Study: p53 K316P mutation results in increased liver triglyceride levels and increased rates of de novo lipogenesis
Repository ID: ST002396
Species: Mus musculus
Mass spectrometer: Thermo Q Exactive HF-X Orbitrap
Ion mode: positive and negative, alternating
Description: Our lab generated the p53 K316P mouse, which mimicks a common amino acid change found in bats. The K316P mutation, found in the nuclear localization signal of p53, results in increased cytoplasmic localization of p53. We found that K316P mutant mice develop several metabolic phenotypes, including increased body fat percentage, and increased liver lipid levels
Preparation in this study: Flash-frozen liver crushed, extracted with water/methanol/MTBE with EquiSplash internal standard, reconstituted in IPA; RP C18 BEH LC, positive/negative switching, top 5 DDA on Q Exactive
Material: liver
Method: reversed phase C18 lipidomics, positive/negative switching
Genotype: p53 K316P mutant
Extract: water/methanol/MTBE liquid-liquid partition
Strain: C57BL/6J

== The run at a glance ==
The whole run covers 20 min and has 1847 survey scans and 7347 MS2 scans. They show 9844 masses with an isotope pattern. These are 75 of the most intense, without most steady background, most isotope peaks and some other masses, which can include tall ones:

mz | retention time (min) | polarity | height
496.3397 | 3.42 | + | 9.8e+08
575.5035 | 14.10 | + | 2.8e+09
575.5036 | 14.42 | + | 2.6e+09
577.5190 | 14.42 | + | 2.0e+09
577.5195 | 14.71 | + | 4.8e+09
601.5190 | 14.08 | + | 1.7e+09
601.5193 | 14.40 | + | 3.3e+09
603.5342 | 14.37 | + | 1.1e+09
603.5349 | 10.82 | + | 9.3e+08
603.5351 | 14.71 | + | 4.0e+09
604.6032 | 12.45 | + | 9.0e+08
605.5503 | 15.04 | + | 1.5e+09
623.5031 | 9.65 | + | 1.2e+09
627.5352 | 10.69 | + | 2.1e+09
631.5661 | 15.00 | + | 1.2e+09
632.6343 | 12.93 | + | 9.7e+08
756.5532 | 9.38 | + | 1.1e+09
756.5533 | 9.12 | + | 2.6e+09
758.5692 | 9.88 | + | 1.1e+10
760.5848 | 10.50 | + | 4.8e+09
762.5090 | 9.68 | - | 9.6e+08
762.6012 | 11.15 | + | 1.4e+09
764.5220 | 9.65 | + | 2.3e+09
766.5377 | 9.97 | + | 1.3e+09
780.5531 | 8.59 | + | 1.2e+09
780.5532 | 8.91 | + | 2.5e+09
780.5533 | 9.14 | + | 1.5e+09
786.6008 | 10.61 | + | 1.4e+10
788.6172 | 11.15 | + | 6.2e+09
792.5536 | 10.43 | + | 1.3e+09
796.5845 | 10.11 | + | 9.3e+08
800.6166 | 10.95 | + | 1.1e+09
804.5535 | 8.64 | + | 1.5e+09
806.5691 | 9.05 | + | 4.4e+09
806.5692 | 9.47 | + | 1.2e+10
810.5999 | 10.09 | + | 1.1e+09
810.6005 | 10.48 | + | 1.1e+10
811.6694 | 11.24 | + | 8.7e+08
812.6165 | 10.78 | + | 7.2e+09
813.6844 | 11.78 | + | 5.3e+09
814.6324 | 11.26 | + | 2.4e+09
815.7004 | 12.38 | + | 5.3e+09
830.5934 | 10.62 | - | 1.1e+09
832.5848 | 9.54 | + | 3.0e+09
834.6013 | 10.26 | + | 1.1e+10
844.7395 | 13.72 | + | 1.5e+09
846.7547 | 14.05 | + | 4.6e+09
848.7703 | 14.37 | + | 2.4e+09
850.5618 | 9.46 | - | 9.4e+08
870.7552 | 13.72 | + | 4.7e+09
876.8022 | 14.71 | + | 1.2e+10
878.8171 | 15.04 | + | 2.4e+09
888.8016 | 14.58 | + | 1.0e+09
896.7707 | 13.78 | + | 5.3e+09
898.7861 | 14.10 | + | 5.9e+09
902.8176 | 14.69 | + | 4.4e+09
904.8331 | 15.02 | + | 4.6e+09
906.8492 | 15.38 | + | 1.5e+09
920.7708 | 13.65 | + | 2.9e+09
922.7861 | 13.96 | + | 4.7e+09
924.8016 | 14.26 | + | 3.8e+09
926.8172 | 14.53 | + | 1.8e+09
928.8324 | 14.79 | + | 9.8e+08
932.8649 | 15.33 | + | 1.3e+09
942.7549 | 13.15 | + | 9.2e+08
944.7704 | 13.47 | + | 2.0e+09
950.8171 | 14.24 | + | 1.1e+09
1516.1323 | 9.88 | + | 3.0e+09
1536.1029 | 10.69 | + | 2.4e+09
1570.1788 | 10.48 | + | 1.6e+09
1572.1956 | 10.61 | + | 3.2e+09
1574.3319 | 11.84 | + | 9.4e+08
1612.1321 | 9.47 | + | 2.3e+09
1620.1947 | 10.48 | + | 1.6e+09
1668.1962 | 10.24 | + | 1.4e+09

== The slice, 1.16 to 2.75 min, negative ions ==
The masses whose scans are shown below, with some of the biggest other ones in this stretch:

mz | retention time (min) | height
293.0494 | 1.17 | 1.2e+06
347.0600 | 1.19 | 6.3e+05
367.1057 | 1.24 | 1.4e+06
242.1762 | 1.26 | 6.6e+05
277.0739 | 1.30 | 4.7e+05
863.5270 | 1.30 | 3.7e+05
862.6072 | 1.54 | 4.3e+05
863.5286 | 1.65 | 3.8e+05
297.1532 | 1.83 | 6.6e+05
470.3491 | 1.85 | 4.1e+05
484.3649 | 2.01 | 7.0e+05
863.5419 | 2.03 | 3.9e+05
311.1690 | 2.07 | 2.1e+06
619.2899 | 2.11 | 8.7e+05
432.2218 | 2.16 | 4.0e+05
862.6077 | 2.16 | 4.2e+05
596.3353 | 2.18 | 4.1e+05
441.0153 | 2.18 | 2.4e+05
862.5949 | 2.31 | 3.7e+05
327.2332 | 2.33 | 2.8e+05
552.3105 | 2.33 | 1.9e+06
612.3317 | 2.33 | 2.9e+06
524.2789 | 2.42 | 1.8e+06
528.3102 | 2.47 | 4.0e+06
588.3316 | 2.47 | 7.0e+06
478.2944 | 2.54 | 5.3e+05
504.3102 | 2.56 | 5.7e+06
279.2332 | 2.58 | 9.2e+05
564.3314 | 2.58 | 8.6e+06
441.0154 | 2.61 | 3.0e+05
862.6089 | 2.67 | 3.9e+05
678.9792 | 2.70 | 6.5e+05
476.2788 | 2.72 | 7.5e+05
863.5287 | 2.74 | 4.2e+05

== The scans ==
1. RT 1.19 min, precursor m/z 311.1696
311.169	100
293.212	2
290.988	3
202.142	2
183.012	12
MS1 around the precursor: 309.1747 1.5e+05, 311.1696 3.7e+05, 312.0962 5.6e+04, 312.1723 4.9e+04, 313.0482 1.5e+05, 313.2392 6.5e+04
C17H27O3S-; most likely C17H28O3S as [M-H]-. No structure assigned. Likely class: Benzene and substituted derivatives. This scan alone may not settle the call.
Chance of each structure for C17H28O3S [M-H]-: 0.06 C11-LAS, CCCCCCC(CCCC)c1ccc(S(=O)(=O)O)cc1 | 0.05 4-undecan-3-ylbenzenesulfonic acid, CCCCCCCCC(CC)c1ccc(S(=O)(=O)O)cc1 | 0.03 4-undecan-2-ylbenzenesulfonic acid, CCCCCCCCCC(C)c1ccc(S(=O)(=O)O)cc1 | 0.86 none of these
Annotated peaks: m/z 311.169 precursor | m/z 183.012 C8H7O3S-

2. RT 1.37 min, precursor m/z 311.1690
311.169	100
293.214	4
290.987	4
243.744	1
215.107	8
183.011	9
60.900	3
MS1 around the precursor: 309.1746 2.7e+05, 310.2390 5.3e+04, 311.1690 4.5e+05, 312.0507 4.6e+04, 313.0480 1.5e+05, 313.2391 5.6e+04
Composition C17H27O3S-; not identified further. This scan alone may not settle the call.

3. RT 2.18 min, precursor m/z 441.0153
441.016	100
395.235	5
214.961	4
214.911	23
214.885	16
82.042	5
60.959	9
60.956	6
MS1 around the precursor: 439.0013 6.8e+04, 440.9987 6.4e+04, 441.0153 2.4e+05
Reads as inorganic or metal-containing ion.

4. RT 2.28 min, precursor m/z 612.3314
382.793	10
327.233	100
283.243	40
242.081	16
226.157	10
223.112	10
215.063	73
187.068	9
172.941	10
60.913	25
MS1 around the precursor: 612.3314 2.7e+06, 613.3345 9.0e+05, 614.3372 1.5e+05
A weak lead: LPC 22:6, C30H50NO7P, [M+HCOO]-.
Annotated peaks: m/z 327.233 C22H31O2- | m/z 283.243 C21H31- | m/z 242.081 C7H17NO6P- | m/z 223.112 C9H20O4P-

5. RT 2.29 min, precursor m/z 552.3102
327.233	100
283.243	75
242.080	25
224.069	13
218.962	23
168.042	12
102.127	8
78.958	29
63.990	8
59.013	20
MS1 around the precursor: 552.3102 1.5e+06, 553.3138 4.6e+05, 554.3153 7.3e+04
C29H47NO7P-; most likely C29H48NO7P as [M-H]-. No structure assigned.

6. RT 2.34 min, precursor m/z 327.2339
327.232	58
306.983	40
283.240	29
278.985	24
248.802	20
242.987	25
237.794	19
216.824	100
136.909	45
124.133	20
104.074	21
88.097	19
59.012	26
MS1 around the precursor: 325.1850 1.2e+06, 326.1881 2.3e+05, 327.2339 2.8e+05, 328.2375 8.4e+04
Comes out with scan 4, which has this ion among its fragments, so it may be a piece broken off in the ion source. Going by this scan only: Composition C22H31O2-; not identified further. May be an in-source fragment.

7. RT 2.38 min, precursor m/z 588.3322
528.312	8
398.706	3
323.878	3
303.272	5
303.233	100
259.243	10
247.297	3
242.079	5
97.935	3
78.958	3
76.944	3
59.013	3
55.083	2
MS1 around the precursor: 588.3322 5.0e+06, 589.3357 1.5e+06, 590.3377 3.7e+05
LPC 20:4, C28H50NO7P, [M+HCOO]-; lysophosphatidylcholine by its class-specific fragments.
Annotated peaks: m/z 528.312 C27H47NO7P- (C2H4O2 lost) | m/z 303.233 C20H31O2- | m/z 259.243 C19H31-

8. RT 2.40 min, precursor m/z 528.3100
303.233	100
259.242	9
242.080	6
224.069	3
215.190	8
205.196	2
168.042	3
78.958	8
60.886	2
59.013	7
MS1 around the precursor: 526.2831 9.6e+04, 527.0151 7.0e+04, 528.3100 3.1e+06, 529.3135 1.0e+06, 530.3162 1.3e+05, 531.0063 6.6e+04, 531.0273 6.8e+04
Best ion formula, uncertain: C27H47NO7P-. Another ion of the same compound would help confirm this.
Annotated peaks: m/z 303.233 C20H31O2- | m/z 242.080 C7H17NO6P-

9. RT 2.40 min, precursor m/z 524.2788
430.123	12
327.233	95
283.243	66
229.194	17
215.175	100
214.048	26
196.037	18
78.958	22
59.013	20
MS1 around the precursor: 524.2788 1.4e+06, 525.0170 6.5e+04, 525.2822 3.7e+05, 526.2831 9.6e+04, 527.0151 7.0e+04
Composition C27H43NO7P-; not identified further. This scan alone may not settle the call.

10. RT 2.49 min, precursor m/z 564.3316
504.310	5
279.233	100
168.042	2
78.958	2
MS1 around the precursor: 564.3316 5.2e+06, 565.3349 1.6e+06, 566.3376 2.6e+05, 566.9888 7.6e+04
Fragments are those of a lysophosphatidylcholine. Mass fits LPC 18:2, C26H50NO7P, as [M+HCOO]-. The chain is known only by its carbons and double bonds.
Annotated peaks: m/z 504.310 C25H47NO7P- (C2H4O2 lost) | m/z 279.233 C18H31O2-

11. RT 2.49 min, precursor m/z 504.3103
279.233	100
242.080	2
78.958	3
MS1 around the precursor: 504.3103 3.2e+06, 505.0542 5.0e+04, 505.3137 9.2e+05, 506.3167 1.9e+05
C25H47NO7P-; most likely C25H48NO7P as [M-H]-. No structure assigned. Likely class: Glycerophospholipids.
Chance of each structure for C25H48NO7P [M-H]-: 0.13 CCCCCC=CCC=CCCCCCCCC(=O)OCC(O)COP(=O)(O)OCCN(C)C (in silico) | 0.13 CCCCCC=CCC=CCCCCCCCC(=O)OC(CO)COP(=O)(O)OCCN(C)C | 0.74 none of these
Annotated peaks: m/z 279.233 C18H31O2-

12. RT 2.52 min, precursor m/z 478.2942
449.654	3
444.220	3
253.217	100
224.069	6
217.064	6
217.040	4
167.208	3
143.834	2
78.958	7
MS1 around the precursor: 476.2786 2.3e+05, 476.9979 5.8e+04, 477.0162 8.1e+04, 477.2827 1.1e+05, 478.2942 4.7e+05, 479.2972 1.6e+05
C23H45NO7P-; most likely C23H46NO7P as [M-H]-. No structure assigned. Likely class: Glycerophospholipids.
Chance of each structure for C23H46NO7P [M-H]-: 0.15 CCCCCCC=CCCCCCCCC(=O)OCC(O)COP(=O)(O)OCCN(C)C (in silico) | 0.85 none of these
Annotated peaks: m/z 253.217 C16H29O2- | m/z 217.064 C9H14O4P-

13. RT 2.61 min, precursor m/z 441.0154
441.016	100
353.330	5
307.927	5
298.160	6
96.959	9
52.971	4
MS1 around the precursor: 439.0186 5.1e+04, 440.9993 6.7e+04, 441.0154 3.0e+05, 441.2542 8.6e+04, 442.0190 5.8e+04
Reads as inorganic or metal-containing ion.

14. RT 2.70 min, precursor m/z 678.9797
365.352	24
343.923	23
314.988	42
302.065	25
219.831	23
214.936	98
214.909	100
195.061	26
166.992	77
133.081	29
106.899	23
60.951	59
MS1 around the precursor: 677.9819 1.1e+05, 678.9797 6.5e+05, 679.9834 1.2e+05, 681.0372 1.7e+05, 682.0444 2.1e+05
Reads as inorganic or metal-containing ion.

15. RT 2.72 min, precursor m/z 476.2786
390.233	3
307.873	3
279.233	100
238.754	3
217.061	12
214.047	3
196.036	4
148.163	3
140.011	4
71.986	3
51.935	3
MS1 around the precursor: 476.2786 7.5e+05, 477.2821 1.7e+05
[M-H]- of LPE 18:2, C23H44NO7P (rule-based lipid annotation).
Annotated peaks: m/z 279.233 C18H31O2-

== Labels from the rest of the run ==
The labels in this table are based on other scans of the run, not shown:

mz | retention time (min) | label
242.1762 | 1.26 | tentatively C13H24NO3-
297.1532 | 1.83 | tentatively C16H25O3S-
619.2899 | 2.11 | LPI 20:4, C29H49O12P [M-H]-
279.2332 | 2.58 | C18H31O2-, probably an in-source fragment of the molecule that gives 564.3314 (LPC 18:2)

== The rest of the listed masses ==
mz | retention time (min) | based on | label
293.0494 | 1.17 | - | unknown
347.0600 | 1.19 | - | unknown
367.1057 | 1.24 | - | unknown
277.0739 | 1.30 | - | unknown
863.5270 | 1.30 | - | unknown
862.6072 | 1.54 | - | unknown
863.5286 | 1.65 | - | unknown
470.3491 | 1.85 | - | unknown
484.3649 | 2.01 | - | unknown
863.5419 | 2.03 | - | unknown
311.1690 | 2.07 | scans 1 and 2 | probably C17H28O3S [M-H]-
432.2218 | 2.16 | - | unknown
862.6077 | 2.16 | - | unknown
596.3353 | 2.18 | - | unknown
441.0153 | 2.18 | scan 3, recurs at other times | probably an inorganic or metal-containing ion (perhaps background, or a peak's tail)
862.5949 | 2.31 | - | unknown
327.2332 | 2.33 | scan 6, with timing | C22H31O2-, probably an in-source fragment of the molecule that gives 612.3317 (tentatively LPC 22:6)
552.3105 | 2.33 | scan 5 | probably C29H48NO7P [M-H]-
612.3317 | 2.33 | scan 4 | tentatively LPC 22:6, C30H50NO7P [M+HCOO]-
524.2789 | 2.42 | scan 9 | probably C27H43NO7P-
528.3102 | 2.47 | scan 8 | tentatively C27H47NO7P-
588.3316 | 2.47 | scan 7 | LPC 20:4, C28H50NO7P [M+HCOO]-
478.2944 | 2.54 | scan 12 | probably C23H46NO7P [M-H]-
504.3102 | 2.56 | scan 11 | probably C25H48NO7P [M-H]-
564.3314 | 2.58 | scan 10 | LPC 18:2, C26H50NO7P [M+HCOO]-
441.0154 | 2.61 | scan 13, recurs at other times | probably an inorganic or metal-containing ion (perhaps background, or a peak's tail)
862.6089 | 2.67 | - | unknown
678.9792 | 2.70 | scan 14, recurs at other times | probably an inorganic or metal-containing ion (perhaps background, or a peak's tail)
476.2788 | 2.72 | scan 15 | LPE 18:2, C23H44NO7P [M-H]-
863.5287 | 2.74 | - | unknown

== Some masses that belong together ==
- At 2.33 min, 2 masses probably come from one molecule, tentatively LPC 22:6 (C30H50NO7P): 612.3317 [M+HCOO]- and 327.2332 fragment.
- At 2.58 min, 2 masses probably come from one molecule, LPC 18:2 (C26H50NO7P): 564.3314 [M+HCOO]- and 279.2332 fragment.